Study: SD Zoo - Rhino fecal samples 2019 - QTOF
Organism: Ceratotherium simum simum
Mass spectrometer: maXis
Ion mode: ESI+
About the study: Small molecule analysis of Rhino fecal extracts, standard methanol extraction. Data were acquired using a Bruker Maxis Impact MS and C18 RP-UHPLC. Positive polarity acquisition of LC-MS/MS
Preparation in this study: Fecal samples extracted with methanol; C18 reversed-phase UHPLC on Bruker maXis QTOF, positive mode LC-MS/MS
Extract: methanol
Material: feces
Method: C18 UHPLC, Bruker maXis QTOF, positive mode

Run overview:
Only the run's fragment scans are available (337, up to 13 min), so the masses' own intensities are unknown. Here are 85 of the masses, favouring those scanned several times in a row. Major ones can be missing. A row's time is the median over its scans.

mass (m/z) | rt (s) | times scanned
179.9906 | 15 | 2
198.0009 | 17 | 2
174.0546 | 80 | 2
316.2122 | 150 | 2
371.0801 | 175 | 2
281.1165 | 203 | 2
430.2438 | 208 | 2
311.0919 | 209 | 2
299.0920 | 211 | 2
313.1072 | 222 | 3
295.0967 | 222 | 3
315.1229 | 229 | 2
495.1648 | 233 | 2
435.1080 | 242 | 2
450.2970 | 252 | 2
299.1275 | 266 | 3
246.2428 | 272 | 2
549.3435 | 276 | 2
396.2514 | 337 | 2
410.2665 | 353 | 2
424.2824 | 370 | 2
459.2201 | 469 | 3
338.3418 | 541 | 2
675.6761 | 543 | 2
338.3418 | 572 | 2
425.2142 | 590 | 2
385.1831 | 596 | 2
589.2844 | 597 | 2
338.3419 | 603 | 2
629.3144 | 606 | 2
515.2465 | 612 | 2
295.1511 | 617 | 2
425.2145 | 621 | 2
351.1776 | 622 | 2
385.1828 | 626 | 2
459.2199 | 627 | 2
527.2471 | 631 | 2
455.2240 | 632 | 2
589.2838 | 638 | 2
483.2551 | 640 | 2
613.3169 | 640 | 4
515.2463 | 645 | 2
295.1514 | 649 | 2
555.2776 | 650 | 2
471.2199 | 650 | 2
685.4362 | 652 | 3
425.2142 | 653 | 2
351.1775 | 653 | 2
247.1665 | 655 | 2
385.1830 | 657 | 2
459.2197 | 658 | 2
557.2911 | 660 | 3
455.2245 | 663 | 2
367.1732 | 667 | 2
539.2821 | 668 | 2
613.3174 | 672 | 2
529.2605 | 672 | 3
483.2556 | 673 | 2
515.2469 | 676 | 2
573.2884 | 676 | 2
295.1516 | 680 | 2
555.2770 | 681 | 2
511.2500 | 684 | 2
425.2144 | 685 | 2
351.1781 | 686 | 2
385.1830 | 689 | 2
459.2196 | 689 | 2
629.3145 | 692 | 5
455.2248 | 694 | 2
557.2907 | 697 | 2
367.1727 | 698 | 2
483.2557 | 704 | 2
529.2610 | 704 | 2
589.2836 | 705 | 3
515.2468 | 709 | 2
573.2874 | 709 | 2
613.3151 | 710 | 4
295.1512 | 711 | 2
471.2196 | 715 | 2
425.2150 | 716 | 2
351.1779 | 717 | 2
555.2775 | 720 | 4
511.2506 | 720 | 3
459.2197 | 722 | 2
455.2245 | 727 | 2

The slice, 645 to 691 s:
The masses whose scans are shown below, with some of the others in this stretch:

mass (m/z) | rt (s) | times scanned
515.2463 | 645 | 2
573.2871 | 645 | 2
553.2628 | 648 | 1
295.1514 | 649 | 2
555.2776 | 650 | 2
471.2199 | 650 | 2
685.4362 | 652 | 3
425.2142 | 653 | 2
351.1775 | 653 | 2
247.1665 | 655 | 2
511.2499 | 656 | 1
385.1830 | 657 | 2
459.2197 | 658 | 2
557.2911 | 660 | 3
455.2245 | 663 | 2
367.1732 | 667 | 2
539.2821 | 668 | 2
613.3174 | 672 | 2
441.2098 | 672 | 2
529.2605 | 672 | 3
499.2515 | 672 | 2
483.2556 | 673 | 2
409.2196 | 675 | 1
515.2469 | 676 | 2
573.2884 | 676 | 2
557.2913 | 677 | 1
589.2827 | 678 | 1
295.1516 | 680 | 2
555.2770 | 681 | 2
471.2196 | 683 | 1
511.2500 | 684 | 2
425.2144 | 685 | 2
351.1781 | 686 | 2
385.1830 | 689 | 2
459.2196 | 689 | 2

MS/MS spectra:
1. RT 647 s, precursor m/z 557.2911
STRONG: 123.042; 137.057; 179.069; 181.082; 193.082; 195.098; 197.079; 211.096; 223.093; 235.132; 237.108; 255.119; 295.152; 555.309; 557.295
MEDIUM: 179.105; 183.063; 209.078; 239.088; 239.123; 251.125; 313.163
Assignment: Candidate ion formulas, none certain: C26H46NaO11+ 0.09. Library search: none.

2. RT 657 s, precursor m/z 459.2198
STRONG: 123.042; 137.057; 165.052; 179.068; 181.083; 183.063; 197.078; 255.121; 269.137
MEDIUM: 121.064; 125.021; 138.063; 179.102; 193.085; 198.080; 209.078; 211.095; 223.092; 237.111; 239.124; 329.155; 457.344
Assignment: Ion formula probably C20H36NaO10+. This ion alone may not settle the call. (p = 0.86).
Peaks: 329.155 = C14H26NaO7+ | 239.124 = C11H20NaO4+ | 125.021 = C4H6NaO3+

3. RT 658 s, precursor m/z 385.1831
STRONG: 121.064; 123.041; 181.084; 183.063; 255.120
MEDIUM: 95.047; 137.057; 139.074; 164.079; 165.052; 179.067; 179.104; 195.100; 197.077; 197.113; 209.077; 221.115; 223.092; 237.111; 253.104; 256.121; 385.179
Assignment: Ion formula probably C17H30NaO8+. (p = 0.60).
Peaks: 385.179 = C17H30NaO8+ (precursor) | 253.104 = C11H18NaO5+ | 221.115 = C11H18NaO3+ | 179.104 = C9H16NaO2+ | 139.074 = C6H12NaO2+ | 95.047 = C4H8NaO+

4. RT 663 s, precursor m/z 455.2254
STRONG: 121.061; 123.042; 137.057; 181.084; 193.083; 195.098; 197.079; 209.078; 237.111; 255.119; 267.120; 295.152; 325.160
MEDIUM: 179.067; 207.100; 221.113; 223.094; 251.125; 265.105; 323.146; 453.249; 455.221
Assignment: C21H36NaO9+; most likely C21H36O9 as [M+Na]+. No structure assigned. A better scan would help confirm this. (p = 0.77).
Peaks: 455.221 = C21H36NaO9+ (precursor) | 325.160 = C15H26NaO6+ | 323.146 = C15H24NaO6+ | 265.105 = C12H18NaO5+ | 251.125 = C12H20NaO4+ | 221.113 = C11H18NaO3+ | 207.100 = C10H16NaO3+

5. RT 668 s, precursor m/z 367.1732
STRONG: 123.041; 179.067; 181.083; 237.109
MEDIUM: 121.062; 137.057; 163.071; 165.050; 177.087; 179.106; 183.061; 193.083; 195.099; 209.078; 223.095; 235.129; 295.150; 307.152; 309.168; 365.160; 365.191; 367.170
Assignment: Ion formula probably C19H23N6S+. A better scan would help confirm this. Much of the strong signal is not assigned to this ion.

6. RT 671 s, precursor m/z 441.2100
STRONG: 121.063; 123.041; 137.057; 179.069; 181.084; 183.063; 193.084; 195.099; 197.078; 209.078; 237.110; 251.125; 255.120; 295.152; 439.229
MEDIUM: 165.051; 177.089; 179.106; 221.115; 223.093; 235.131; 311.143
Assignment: C20H34NaO9+; most likely C20H34O9 as [M+Na]+. No structure assigned. A better scan would help confirm this. (p = 0.76).
Peaks: 251.125 = C12H20NaO4+

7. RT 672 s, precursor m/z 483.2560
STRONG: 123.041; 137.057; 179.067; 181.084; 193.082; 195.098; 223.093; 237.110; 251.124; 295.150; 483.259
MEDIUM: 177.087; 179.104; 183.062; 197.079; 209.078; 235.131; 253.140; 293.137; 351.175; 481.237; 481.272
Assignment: Candidate ion formulas, none certain: C23H40NaO9+ 0.14. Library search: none.

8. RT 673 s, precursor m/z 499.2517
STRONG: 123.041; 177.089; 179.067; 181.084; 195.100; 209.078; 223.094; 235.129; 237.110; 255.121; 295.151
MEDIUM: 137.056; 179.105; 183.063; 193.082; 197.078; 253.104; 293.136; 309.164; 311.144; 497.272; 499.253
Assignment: Ion formula probably C23H40NaO10+. A better scan would help confirm this. (p = 0.66).
Peaks: 499.253 = C23H40NaO10+ (precursor) | 311.144 = C14H24NaO6+ | 293.136 = C14H22NaO5+ | 253.104 = C11H18NaO5+ | 179.105 = C9H16NaO2+

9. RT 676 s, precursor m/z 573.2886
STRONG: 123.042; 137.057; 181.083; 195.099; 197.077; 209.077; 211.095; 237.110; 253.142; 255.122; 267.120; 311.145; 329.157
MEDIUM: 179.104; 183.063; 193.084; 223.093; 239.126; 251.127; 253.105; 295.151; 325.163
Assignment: Candidate ion formulas, none certain: C26H46NaO12+ 0.14. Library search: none.

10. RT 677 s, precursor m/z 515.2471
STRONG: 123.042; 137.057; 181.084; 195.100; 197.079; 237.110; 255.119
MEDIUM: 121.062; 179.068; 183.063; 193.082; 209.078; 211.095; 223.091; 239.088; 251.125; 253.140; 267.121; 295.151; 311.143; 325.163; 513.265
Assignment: Ion formula probably C21H35N6O9+. The call may need more than this one scan. (p = 0.63).
Peaks: 311.143 = C11H23N2O8+ | 211.095 = C11H15O4+

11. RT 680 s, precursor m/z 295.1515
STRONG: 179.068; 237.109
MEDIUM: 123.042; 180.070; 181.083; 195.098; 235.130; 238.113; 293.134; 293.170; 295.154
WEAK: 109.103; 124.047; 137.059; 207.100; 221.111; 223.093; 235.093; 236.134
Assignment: Ion formula probably C14H24NaO5+. (p = 0.80).
Peaks: 235.093 = C11H16NaO4+
Structure candidates for C14H24O5 [M+Na]+, most likely first: 1,2-bis[(4S)-2,2-dimethyl-1,3-dioxolan-4-yl]but-3-en-2-ol, C=CC(O)(CC1COC(C)(C)O1)C1COC(C)(C)O1, p=0.16 | something else, p=0.84

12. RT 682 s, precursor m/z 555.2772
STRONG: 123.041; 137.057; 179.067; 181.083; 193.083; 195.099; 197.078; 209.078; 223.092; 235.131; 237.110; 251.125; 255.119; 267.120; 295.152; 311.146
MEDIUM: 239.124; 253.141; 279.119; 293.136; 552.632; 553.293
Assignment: Candidate ion formulas, none certain: C26H44NaO11+ 0.11. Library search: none.

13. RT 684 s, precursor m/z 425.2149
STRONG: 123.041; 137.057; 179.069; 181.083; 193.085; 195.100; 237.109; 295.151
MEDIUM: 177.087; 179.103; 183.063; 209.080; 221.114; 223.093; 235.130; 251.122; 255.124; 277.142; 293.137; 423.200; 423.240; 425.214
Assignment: C20H34NaO8+; most likely C20H34O8 as [M+Na]+. No structure assigned. (p = 0.89).
Peaks: 425.214 = C20H34NaO8+ (precursor) | 293.137 = C14H22NaO5+ | 277.142 = C14H22NaO4+ | 221.114 = C11H18NaO3+ | 179.103 = C9H16NaO2+

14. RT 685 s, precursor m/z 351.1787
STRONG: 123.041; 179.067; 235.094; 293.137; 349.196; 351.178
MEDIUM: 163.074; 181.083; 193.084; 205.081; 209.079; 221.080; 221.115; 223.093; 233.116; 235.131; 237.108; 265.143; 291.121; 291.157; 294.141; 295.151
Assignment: C17H28NaO6+; most likely C17H28O6 as [M+Na]+. No structure assigned. (p = 0.82).
Peaks: 351.178 = C17H28NaO6+ (precursor) | 291.157 = C15H24NaO4+ | 291.121 = C14H20NaO5+ | 235.094 = C11H16NaO4+ | 221.115 = C11H18NaO3+ | 221.080 = C10H14NaO4+ | 163.074 = C8H12NaO2+

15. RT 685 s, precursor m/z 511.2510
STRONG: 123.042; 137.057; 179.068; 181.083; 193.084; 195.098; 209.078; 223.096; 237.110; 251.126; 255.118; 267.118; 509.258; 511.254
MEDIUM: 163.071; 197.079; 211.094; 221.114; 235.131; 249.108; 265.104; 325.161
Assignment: Ion formula probably C22H35N6O8+. The call may need more than this one scan. (p = 0.63).
Peaks: 511.254 = C22H35N6O8+ (precursor) | 211.094 = C7H11N6O2+ | 163.071 = C5H11N2O4+
Structure candidates for C22H34N6O8 [M+H]+, most likely first: CC(NC(=O)C1CCCN1C(=O)CNC(=O)C1CC(O)CN1C(=O)C1CCCN1C(=O)CN)C(=O)O, p=0.39 | something else, p=0.61

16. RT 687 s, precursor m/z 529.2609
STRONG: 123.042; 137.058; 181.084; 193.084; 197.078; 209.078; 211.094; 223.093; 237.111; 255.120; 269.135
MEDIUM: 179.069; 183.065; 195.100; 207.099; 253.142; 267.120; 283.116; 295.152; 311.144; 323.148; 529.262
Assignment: Candidate ion formulas, none certain: C24H42NaO11+ 0.12. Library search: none.

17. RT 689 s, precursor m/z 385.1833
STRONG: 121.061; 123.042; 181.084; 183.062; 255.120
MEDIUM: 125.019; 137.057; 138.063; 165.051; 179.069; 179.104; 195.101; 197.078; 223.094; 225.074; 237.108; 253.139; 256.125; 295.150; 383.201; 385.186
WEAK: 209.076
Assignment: Ion formula probably C17H30NaO8+. (p = 0.60).
Peaks: 385.186 = C17H30NaO8+ (precursor) | 225.074 = C9H14NaO5+ | 179.104 = C9H16NaO2+

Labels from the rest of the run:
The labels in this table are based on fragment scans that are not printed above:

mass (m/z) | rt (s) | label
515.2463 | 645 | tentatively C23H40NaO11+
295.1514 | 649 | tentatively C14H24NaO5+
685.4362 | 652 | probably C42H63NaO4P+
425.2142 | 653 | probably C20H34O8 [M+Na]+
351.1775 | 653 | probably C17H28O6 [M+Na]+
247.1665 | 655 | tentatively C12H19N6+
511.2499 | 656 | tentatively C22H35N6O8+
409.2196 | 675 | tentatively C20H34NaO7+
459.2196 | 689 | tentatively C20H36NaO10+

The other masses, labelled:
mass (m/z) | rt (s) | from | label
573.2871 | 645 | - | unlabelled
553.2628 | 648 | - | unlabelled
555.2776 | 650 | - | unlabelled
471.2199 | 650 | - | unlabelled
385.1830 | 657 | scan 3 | tentatively C17H30NaO8+
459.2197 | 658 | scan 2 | tentatively C20H36NaO10+
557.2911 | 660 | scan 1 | unlabelled
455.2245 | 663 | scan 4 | probably C21H36O9 [M+Na]+
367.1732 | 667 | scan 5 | tentatively C19H23N6S+ (the spectrum may be mixed)
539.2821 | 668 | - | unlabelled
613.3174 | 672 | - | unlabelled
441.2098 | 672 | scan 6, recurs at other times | probably C20H34O9 [M+Na]+ (perhaps background, or a peak's tail)
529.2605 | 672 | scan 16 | unlabelled
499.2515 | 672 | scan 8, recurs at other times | tentatively C23H40NaO10+ (perhaps background, or a peak's tail)
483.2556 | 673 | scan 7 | unlabelled
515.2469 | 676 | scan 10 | tentatively C21H35N6O9+
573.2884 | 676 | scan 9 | unlabelled
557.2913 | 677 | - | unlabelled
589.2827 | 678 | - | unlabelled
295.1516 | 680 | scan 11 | tentatively C14H24NaO5+
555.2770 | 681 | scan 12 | unlabelled
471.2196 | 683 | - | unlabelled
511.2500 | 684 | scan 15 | tentatively C22H35N6O8+
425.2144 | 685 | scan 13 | probably C20H34O8 [M+Na]+
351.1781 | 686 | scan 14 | probably C17H28O6 [M+Na]+
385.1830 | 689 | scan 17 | tentatively C17H30NaO8+